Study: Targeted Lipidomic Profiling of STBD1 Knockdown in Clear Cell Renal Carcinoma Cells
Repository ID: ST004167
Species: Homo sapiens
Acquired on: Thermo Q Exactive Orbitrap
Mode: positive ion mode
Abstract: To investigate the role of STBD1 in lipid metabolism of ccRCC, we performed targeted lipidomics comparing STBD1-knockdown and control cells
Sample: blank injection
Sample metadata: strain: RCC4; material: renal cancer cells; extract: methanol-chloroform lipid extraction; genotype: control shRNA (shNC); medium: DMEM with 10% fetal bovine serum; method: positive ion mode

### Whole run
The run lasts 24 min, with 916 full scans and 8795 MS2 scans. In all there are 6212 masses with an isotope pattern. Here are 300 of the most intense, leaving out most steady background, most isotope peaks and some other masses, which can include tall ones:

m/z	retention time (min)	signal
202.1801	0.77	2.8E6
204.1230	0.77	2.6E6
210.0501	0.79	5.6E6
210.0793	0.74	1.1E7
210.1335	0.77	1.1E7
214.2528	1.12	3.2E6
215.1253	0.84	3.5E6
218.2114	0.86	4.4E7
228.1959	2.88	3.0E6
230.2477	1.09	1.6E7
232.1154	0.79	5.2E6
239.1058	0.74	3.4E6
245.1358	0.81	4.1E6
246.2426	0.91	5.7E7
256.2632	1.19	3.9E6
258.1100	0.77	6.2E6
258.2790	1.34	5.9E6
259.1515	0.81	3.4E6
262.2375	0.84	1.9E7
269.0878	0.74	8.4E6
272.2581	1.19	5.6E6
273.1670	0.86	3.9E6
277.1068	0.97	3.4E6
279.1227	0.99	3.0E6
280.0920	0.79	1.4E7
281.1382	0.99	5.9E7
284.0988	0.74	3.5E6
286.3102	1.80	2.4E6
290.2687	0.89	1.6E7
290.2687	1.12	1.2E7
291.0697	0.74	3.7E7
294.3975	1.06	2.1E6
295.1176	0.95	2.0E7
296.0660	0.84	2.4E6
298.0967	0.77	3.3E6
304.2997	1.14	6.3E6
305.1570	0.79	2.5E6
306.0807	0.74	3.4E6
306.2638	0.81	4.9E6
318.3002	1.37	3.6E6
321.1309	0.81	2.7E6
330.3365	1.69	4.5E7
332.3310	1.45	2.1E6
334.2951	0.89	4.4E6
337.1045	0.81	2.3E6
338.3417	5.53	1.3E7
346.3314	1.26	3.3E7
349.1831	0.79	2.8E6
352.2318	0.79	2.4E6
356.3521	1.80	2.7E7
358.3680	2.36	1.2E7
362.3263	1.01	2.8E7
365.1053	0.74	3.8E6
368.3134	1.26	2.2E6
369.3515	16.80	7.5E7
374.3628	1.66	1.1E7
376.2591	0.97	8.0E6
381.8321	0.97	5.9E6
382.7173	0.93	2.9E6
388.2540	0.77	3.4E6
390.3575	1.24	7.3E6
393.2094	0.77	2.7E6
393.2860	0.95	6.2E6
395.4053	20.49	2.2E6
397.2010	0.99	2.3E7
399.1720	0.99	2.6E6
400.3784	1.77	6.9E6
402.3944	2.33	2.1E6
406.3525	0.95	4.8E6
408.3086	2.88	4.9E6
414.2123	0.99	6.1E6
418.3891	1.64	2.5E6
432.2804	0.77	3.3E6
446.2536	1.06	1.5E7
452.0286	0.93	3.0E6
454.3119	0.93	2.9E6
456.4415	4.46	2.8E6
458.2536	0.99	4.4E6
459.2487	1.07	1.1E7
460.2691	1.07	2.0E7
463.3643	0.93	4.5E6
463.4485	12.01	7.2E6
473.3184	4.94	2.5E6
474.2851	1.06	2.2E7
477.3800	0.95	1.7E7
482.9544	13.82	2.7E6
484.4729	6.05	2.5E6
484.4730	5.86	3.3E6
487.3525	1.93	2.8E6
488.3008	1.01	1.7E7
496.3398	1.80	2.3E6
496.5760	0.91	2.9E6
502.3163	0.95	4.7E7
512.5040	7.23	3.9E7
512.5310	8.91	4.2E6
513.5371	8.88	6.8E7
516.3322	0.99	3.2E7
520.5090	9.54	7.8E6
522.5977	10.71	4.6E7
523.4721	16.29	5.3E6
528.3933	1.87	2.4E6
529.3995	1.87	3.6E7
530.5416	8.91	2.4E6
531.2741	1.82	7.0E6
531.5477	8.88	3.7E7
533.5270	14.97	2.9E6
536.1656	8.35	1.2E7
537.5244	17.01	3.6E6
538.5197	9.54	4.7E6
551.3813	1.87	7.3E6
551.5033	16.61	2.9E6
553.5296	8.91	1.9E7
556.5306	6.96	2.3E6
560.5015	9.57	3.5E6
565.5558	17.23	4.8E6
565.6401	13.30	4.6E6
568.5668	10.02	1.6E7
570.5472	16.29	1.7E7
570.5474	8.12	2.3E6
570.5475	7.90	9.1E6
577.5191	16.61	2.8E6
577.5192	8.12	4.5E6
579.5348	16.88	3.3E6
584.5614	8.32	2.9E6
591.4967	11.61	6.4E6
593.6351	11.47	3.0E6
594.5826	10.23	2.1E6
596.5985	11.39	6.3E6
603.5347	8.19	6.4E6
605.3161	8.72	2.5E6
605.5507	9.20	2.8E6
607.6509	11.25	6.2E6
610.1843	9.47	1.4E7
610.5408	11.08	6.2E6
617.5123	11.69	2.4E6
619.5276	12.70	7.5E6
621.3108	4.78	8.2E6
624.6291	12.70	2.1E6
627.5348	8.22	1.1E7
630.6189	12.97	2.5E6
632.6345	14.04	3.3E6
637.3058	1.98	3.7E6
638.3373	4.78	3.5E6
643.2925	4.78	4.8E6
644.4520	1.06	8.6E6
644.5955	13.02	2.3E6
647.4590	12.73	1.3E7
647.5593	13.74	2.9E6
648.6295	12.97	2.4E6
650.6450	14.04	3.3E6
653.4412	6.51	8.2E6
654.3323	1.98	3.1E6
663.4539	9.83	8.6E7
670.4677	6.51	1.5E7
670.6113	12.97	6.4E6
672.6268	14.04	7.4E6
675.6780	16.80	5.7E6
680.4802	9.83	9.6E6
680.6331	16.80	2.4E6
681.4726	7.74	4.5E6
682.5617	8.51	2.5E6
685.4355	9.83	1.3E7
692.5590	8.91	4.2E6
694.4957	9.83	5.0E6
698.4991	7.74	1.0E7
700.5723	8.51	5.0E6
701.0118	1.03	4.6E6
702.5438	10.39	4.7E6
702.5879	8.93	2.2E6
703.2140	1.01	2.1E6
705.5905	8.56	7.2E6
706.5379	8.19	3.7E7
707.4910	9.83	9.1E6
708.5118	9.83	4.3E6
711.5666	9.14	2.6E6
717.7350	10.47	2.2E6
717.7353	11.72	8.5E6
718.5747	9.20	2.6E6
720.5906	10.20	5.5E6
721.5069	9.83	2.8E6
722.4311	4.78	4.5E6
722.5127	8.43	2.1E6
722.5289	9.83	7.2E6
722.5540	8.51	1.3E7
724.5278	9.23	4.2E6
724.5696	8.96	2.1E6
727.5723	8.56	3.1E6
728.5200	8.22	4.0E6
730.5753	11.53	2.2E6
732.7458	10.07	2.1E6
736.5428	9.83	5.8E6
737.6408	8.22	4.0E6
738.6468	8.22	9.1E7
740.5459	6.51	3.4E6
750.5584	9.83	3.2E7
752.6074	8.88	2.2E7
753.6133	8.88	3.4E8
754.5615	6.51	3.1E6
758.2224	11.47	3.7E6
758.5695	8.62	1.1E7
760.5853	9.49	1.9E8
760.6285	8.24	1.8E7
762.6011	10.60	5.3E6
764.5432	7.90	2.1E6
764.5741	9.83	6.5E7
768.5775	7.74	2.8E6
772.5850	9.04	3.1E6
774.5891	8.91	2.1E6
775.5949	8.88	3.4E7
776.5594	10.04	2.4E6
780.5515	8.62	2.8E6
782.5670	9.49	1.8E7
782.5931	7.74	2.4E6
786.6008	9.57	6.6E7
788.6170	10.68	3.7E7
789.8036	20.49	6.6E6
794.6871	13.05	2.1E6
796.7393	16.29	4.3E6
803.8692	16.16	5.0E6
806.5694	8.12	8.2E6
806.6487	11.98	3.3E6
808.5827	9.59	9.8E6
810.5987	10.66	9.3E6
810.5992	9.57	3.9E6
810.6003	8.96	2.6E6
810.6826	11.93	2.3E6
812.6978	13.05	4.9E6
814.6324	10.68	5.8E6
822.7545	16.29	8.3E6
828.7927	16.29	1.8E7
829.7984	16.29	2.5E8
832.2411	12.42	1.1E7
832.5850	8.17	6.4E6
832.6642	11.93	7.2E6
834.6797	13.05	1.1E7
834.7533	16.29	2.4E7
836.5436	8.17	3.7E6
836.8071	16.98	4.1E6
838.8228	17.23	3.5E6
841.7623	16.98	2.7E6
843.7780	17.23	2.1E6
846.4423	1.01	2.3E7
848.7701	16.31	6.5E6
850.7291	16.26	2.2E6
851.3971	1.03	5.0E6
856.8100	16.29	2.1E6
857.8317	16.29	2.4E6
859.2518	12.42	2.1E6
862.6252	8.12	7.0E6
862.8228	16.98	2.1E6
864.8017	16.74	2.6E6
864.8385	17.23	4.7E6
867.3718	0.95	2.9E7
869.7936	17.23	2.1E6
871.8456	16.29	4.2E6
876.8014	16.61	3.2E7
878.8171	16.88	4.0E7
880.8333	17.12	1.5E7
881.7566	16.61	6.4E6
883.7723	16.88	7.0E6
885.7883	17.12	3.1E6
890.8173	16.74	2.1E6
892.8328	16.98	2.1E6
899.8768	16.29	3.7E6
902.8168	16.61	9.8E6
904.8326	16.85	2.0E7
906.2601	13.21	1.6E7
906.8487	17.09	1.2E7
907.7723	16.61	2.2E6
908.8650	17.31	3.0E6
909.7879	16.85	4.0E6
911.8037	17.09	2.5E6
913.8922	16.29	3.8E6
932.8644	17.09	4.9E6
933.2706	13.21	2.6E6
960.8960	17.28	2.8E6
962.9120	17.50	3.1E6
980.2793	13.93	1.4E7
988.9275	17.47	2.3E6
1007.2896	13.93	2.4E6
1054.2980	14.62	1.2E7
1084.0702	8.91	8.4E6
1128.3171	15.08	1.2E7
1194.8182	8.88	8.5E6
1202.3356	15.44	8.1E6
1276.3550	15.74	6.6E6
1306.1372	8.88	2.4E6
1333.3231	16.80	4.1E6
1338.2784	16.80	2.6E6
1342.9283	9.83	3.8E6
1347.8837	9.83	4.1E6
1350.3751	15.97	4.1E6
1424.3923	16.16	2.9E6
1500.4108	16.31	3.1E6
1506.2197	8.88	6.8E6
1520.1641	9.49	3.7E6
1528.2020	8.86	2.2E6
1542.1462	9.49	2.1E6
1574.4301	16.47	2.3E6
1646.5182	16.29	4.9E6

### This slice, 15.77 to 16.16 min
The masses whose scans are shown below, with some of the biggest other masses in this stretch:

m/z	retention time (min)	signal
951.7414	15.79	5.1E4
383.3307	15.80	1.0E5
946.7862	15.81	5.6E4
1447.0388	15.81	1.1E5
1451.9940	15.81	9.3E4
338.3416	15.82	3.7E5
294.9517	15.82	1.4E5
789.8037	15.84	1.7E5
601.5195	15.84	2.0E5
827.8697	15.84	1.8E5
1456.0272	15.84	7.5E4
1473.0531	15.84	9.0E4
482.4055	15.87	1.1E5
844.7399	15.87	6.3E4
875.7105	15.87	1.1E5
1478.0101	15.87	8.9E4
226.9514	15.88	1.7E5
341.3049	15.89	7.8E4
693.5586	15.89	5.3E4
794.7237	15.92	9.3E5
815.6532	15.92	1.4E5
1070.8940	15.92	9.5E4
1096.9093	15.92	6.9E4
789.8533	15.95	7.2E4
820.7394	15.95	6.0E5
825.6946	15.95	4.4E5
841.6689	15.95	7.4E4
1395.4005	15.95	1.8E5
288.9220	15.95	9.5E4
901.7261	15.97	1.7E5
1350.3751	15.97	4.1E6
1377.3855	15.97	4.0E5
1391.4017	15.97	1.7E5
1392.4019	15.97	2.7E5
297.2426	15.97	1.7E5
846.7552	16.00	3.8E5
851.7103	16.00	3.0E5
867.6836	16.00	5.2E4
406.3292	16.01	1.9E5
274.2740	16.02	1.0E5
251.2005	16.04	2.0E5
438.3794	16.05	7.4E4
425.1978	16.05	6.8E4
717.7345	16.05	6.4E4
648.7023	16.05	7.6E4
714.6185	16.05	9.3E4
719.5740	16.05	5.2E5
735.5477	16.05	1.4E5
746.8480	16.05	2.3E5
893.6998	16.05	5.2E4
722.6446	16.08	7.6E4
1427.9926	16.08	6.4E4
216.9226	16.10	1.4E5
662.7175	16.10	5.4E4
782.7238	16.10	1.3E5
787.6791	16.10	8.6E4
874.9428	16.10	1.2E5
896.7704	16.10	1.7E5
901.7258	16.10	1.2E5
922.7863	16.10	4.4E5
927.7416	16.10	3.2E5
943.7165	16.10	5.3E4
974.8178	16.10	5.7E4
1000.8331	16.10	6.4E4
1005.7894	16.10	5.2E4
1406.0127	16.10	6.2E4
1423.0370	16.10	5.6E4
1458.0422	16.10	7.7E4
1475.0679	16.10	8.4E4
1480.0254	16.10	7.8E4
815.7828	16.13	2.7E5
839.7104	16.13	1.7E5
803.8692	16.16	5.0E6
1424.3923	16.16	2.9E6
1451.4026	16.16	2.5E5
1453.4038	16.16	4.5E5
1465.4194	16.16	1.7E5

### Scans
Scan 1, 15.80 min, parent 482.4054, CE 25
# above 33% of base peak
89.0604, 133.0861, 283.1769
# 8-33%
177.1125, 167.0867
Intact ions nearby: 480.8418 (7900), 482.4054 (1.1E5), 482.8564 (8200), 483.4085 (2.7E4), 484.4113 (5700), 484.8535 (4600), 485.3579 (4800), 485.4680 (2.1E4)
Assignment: Tentatively CCCCCCCCCCCCCOCCOCCOCCOCCOCCOCCO or a related isomer (C25H52O7, [M+NH4]+). Likely class: Organooxygen compounds.
Candidates for C25H52O7 [M+NH4]+, with the chance of each: CCCCCCCCCCCCCOCCOCCOCCOCCOCCOCCO, p=0.32; other, p=0.68

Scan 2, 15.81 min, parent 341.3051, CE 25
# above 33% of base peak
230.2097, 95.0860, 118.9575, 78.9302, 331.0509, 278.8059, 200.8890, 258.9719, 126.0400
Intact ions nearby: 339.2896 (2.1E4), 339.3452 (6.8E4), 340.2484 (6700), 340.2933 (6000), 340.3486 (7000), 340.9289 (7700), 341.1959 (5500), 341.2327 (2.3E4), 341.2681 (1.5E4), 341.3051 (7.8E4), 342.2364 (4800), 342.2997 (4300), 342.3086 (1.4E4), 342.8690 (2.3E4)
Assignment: Composition C21H41O3+; not identified further. A better scan would help confirm this. Much of the strong signal is not assigned to this ion.

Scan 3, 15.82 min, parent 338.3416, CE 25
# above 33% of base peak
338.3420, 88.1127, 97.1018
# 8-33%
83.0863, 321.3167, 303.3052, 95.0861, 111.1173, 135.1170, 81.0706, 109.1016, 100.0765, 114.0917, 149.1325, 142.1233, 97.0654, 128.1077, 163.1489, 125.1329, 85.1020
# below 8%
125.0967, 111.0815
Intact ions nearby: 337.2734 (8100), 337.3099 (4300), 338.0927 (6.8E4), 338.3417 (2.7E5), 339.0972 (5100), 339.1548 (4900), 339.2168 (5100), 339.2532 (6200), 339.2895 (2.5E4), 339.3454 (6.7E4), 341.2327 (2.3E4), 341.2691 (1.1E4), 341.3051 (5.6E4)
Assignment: Fragment formulas: 321.3167 C22H41O+, 97.1018 C7H13+, 88.1127 C5H14N+, 83.0863 C6H11+. Likely formula C22H43NO ([M+H]+, ion C22H44NO+). Likely class: Fatty Acyls.

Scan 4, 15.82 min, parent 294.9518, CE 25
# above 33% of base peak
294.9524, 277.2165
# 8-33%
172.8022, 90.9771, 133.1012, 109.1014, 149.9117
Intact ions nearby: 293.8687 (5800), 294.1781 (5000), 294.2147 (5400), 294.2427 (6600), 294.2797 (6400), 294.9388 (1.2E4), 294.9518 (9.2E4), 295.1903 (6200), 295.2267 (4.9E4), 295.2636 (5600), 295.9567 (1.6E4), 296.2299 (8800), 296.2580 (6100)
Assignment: Likely inorganic or metal-containing ion. A better scan would help confirm this.

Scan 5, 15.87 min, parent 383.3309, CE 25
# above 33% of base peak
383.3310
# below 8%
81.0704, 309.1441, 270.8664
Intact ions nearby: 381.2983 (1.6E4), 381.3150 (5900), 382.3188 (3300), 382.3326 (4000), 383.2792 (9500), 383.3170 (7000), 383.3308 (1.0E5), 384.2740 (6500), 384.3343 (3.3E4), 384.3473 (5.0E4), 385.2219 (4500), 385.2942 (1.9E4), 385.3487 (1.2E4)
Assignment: Tentative composition C27H43O+.

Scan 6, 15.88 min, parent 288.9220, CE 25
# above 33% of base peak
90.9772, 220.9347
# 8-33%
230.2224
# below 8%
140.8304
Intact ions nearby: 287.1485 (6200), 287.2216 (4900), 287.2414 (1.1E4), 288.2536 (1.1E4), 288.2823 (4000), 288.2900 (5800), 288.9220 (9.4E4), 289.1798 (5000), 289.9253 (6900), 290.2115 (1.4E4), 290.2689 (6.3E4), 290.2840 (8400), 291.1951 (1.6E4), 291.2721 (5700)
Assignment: Likely inorganic or metal-containing ion.

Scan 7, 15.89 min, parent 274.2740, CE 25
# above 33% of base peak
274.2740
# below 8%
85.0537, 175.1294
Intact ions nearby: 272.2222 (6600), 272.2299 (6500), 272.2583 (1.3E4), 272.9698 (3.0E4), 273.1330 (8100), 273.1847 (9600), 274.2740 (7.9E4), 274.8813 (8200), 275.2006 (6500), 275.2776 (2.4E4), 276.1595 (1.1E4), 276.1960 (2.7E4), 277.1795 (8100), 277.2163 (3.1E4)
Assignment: Composition C16H36NO2+; not identified further. A better scan would help confirm this.

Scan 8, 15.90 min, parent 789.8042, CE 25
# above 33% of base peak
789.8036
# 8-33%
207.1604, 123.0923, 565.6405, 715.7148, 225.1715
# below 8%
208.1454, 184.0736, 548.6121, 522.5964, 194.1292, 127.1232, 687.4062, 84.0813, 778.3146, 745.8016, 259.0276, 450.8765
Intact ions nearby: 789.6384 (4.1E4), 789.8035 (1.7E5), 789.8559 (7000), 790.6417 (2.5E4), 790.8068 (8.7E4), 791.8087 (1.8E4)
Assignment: Low-mass fragments fit 127.1232 C7H15N2+, 123.0923 C7H11N2+, 84.0813 C5H10N+. Often a marker: 84.0813 (lysine or pipecolate immonium); isomers are possible.

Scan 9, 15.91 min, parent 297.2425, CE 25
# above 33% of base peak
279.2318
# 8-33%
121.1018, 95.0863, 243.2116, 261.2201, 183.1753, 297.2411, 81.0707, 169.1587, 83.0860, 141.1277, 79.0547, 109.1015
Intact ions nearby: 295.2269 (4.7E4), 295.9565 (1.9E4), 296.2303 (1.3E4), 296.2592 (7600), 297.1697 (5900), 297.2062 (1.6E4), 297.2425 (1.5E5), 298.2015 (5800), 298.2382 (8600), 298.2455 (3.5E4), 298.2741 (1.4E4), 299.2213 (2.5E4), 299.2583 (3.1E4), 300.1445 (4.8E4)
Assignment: Fragment formulas: 121.1018 C9H13+, 95.0863 C7H11+. Composition C18H33O3+; not identified further.

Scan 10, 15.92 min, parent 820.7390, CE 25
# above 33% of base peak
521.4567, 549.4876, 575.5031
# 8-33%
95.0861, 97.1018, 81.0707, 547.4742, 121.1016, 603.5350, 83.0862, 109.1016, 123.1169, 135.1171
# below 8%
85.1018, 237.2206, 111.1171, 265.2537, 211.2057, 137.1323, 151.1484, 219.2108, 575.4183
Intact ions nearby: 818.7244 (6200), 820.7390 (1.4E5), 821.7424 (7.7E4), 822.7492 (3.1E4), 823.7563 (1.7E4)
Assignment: Assigned product ions: 547.4742 C35H63O4+, 97.1018 C7H13+, 95.0861 C7H11+, 81.0707 C6H9+. [M+NH4]+ of TG 48:2, C51H94O6 (rule-based lipid annotation).

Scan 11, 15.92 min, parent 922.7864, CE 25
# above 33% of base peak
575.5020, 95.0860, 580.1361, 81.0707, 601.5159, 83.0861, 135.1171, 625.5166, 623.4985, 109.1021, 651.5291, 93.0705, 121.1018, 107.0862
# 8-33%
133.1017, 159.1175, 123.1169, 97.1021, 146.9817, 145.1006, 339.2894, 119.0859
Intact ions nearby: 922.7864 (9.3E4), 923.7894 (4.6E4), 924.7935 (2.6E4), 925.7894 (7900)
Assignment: Composition C59H104NO6+; not identified further. Likely class: Glycerolipids.

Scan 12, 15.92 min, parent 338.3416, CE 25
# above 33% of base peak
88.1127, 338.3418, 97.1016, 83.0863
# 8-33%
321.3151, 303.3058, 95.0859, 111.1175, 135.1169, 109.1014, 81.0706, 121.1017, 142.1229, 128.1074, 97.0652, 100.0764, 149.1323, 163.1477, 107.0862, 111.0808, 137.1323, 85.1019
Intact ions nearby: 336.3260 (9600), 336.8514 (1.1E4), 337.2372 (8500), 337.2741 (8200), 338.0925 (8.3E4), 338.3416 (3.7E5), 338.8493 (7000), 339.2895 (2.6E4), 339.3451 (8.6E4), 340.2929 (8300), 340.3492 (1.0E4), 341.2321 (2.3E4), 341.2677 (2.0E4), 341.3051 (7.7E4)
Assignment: Assigned product ions: 97.1016 C7H13+, 88.1127 C5H14N+, 83.0863 C6H11+. Likely formula C22H43NO ([M+H]+, ion C22H44NO+). Likely class: Fatty Acyls.

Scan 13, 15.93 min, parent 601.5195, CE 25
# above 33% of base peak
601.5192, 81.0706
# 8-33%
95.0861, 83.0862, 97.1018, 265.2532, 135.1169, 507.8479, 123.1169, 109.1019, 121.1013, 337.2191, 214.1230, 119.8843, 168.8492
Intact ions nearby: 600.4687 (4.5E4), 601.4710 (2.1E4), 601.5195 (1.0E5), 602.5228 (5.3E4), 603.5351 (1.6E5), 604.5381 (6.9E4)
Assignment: Likely formula C39H70O5 ([M+H-H2O]+, ion C39H69O4+). Likely class: Glycerolipids.

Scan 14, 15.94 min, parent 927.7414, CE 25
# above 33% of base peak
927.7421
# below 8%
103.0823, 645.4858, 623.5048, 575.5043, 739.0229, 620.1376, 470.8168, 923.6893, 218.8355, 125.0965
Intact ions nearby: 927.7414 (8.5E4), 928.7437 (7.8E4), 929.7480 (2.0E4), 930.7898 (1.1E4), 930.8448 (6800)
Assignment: Elutes with scan 11, and together they fit one molecule, C59H100O6, as [M+NH4]+ there and [M+Na]+ here. That would make the ion C59H100NaO6+.

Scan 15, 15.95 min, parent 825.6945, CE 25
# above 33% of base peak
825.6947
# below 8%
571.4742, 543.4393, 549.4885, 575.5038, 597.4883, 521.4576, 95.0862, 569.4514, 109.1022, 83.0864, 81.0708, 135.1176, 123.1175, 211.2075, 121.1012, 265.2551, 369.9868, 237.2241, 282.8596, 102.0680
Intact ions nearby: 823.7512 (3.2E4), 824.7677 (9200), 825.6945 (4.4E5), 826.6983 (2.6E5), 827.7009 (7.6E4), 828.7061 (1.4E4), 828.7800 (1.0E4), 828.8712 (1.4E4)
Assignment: Comes out with scan 10, and the two masses fit one molecule, C51H94O6, as [M+NH4]+ there and [M+Na]+ here. So this ion is probably C51H94NaO6+.

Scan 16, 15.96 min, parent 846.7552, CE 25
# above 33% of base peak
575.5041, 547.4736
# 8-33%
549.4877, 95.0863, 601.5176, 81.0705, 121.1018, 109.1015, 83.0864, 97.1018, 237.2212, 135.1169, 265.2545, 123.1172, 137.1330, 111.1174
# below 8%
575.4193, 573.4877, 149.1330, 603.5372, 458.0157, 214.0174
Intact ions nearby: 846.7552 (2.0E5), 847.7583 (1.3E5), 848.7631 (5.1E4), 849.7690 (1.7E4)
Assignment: Peaks explained: 547.4736 C35H63O4+, 95.0863 C7H11+, 81.0705 C6H9+. triacylglycerol; TG 50:3; C53H96O6; [M+NH4]+.

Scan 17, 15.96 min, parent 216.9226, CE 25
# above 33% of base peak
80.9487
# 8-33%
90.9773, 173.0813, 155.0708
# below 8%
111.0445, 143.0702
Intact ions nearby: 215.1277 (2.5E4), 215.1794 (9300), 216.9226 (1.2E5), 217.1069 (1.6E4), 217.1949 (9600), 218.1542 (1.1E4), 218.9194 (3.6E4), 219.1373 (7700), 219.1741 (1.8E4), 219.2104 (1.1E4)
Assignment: Reads as salt cluster ion (C2H2O4ClNa4+).

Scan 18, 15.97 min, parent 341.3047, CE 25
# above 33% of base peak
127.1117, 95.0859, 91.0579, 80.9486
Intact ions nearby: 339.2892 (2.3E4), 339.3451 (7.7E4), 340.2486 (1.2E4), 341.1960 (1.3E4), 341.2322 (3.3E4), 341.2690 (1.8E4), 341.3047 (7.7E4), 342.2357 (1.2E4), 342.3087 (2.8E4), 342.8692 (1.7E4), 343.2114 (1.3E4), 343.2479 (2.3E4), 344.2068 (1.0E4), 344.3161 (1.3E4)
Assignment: Tentative composition C21H41O3+.

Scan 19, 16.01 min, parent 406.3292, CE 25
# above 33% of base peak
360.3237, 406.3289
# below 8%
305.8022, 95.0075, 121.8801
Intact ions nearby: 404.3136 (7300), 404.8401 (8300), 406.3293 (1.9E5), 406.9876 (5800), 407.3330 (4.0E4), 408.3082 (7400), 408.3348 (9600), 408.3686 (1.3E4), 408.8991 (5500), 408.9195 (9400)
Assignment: Tentative composition C23H45NNaO3+.

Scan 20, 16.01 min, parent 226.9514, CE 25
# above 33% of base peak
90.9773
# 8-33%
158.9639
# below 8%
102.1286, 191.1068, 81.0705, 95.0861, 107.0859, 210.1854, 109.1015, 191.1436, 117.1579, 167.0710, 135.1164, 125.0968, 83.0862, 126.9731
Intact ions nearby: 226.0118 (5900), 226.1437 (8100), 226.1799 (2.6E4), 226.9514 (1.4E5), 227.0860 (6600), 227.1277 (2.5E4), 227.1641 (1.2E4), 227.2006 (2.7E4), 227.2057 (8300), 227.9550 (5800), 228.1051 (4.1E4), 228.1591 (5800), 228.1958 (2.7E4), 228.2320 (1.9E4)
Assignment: Likely salt cluster ion.

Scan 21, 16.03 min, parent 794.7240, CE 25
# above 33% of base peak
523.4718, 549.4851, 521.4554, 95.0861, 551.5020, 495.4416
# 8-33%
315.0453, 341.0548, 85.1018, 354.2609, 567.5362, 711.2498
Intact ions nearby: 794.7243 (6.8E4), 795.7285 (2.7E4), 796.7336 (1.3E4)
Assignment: Assigned product ions: 567.5362 C36H71O4+, 495.4416 C31H59O4+, 95.0861 C7H11+, 85.1018 C6H13+. Composition C49H96NO6+; not identified further.

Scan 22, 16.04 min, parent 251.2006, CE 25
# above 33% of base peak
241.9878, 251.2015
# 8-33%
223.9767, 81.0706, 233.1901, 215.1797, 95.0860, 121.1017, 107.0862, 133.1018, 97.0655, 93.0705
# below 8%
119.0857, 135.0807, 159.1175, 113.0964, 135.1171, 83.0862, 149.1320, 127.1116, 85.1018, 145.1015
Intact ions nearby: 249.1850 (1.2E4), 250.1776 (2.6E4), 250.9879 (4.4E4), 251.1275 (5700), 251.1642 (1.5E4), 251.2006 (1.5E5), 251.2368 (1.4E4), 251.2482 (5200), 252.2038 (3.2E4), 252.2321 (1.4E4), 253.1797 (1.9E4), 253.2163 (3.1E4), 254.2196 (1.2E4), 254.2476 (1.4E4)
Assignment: Fragments: 215.1797 C16H23+, 81.0706 C6H9+. Composition C16H27O2+; not identified further.

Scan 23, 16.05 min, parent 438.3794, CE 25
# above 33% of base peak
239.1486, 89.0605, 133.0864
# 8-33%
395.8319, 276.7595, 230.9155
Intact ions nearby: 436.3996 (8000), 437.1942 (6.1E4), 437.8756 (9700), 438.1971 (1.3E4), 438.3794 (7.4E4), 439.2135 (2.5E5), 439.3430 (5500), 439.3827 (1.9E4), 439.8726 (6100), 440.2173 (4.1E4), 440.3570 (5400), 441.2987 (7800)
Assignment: Tentative composition C23H52NO6+. A better scan would help confirm this.

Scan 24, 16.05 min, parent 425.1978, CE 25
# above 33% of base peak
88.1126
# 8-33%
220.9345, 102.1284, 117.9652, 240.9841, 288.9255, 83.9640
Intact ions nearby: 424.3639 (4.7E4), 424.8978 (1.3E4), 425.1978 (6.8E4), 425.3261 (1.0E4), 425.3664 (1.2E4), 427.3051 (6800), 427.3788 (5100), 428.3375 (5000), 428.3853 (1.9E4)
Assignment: Low-mass fragments fit 102.1284 C6H16N+, 88.1126 C5H14N+.

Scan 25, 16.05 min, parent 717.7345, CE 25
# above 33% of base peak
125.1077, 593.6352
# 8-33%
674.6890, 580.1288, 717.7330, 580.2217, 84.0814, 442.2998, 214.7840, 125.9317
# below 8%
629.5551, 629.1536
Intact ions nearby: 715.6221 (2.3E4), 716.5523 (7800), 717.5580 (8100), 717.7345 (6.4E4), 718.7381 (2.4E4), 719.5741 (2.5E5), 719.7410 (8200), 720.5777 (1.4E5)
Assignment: Low-mass fragments fit 125.1077 C7H13N2+, 84.0814 C5H10N+.

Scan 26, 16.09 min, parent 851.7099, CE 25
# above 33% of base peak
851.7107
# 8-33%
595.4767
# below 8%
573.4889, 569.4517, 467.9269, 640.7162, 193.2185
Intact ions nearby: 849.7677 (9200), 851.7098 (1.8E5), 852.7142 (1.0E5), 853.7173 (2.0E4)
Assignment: Comes out with scan 16, and the two masses fit one molecule, C53H96O6, as [M+NH4]+ there and [M+Na]+ here. That would make the ion C53H96NaO6+.

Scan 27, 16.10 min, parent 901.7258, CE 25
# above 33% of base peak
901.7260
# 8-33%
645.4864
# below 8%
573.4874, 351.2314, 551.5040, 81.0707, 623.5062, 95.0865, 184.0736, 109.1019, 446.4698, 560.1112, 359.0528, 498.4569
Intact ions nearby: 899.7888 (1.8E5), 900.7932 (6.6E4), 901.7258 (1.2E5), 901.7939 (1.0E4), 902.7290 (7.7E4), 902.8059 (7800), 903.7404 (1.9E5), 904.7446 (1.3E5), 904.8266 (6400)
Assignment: Fragments: 645.4864 C41H66NaO4+, 573.4874 C35H66NaO4+, 351.2314 C22H32NaO2+. Tentative composition C57H98NaO6+.

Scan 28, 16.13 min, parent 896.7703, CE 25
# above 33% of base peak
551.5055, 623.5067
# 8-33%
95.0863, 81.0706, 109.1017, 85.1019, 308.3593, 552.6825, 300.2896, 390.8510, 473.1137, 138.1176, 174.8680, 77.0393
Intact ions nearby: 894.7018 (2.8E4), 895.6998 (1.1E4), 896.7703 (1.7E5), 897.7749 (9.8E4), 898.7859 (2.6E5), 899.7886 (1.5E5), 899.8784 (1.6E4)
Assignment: Fragments: 623.5067 C41H67O4+, 551.5055 C35H67O4+, 109.1017 C8H13+, 95.0863 C7H11+, 85.1019 C6H13+, 81.0706 C6H9+. triacylglycerol; TG 54:6; C57H98O6; [M+NH4]+. Only the total of carbons and double bonds is known.

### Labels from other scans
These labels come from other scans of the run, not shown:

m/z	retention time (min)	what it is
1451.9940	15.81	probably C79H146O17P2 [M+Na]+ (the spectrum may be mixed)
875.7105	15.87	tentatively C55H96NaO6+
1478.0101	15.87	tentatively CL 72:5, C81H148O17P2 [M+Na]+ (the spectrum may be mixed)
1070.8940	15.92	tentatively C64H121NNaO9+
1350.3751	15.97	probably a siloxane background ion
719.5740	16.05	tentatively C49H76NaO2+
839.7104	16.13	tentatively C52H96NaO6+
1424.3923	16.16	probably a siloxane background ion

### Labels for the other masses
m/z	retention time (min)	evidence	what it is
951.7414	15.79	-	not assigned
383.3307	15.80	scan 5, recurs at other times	tentatively C27H43O+ (perhaps background, or a peak's tail)
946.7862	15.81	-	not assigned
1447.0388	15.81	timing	probably [M+NH4]+ of the molecule that gives 1451.9940 (C79H146O17P2)
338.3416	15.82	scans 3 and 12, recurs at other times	probably C22H43NO [M+H]+ (perhaps background, or a peak's tail)
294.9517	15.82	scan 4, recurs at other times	probably an inorganic or metal-containing ion (perhaps background, or a peak's tail)
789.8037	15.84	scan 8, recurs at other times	not assigned (perhaps background, or a peak's tail)
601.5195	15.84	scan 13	probably C39H70O5 [M+H-H2O]+
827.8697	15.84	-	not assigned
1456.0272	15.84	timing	probably [M+H]+ of the molecule that gives 1478.0101 (tentatively CL 72:5)
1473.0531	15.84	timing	probably [M+NH4]+ of the molecule that gives 1478.0101 (tentatively CL 72:5)
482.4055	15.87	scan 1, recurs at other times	tentatively CCCCCCCCCCCCCOCCOCCOCCOCCOCCOCCO or an isomer, C25H52O7 [M+NH4]+, usually a lab contaminant (perhaps background, or a peak's tail)
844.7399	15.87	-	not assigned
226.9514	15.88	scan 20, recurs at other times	probably a salt cluster ion (perhaps background, or a peak's tail)
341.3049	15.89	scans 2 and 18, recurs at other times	probably C21H41O3+ (the spectrum may be mixed) (perhaps background, or a peak's tail)
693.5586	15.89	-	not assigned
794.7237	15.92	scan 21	probably C49H96NO6+
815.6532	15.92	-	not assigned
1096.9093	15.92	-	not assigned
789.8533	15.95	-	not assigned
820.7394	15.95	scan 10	TG 48:2, C51H94O6 [M+NH4]+
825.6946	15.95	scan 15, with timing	probably [M+Na]+ of the molecule that gives 820.7394 (TG 48:2)
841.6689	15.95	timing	probably [M+K]+ of the molecule that gives 820.7394 (TG 48:2)
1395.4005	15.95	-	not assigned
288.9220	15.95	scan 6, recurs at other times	probably an inorganic or metal-containing ion (perhaps background, or a peak's tail)
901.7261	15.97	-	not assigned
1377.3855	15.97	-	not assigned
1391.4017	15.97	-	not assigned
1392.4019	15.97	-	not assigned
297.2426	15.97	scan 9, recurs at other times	C18H33O3+ (perhaps background, or a peak's tail)
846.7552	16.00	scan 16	TG 50:3, C53H96O6 [M+NH4]+
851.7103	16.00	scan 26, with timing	probably [M+Na]+ of the molecule that gives 846.7552 (TG 50:3)
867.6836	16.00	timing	probably [M+K]+ of the molecule that gives 846.7552 (TG 50:3)
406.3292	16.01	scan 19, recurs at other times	tentatively C23H45NNaO3+ (perhaps background, or a peak's tail)
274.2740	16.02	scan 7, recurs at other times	probably C16H36NO2+ (perhaps background, or a peak's tail)
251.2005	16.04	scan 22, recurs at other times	probably C16H27O2+ (perhaps background, or a peak's tail)
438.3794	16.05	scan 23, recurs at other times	tentatively C23H52NO6+ (perhaps background, or a peak's tail)
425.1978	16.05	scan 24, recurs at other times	not assigned (perhaps background, or a peak's tail)
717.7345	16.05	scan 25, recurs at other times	not assigned (perhaps background, or a peak's tail)
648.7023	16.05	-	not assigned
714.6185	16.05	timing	probably [M+NH4]+ of the molecule that gives 719.5740 (tentatively C49H76O2)
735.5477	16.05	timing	probably [M+K]+ of the molecule that gives 719.5740 (tentatively C49H76O2)
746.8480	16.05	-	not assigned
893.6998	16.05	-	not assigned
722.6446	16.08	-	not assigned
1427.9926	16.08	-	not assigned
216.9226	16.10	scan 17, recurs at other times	probably a salt cluster ion (perhaps background, or a peak's tail)
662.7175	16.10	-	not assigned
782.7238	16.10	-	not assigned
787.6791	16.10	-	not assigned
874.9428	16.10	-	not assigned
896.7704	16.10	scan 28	TG 54:6, C57H98O6 [M+NH4]+
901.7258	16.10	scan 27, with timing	probably [M+Na]+ of the molecule that gives 896.7704 (TG 54:6)
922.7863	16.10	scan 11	C59H104NO6+, which with 927.7416 and 943.7165 fits [M+NH4]+ of C59H100O6
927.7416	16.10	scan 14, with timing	probably [M+Na]+ of the molecule that gives 922.7863 (C59H100O6)
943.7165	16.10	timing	probably [M+K]+ of the molecule that gives 922.7863 (C59H100O6)
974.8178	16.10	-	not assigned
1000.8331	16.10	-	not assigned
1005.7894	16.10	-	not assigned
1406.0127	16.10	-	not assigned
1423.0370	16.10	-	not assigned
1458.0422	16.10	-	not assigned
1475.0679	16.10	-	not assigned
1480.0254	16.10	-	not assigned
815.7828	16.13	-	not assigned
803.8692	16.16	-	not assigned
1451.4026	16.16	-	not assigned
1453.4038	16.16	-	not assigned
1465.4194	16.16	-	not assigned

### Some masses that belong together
- At 15.81 min, 2 masses probably come from one molecule, C79H146O17P2: 1451.9940 [M+Na]+ and 1447.0388 [M+NH4]+.
- At 15.87 min, 3 masses probably come from one molecule, tentatively CL 72:5 (C81H148O17P2): 1478.0101 [M+Na]+, 1456.0272 [M+H]+ and 1473.0531 [M+NH4]+.
- At 15.95 min, 3 masses probably come from one molecule, TG 48:2 (C51H94O6): 820.7394 [M+NH4]+, 825.6946 [M+Na]+ and 841.6689 [M+K]+.
- At 16.00 min, 3 masses probably come from one molecule, TG 50:3 (C53H96O6): 846.7552 [M+NH4]+, 851.7103 [M+Na]+ and 867.6836 [M+K]+.
- At 16.05 min, 3 masses probably come from one molecule, C49H76O2: 719.5740 [M+Na]+, 714.6185 [M+NH4]+ and 735.5477 [M+K]+.
- At 16.10 min, 2 masses probably come from one molecule, TG 54:6 (C57H98O6): 896.7704 [M+NH4]+ and 901.7258 [M+Na]+.
- At 16.10 min, 3 masses probably come from one molecule, C59H100O6: 922.7863 [M+NH4]+, 927.7416 [M+Na]+ and 943.7165 [M+K]+.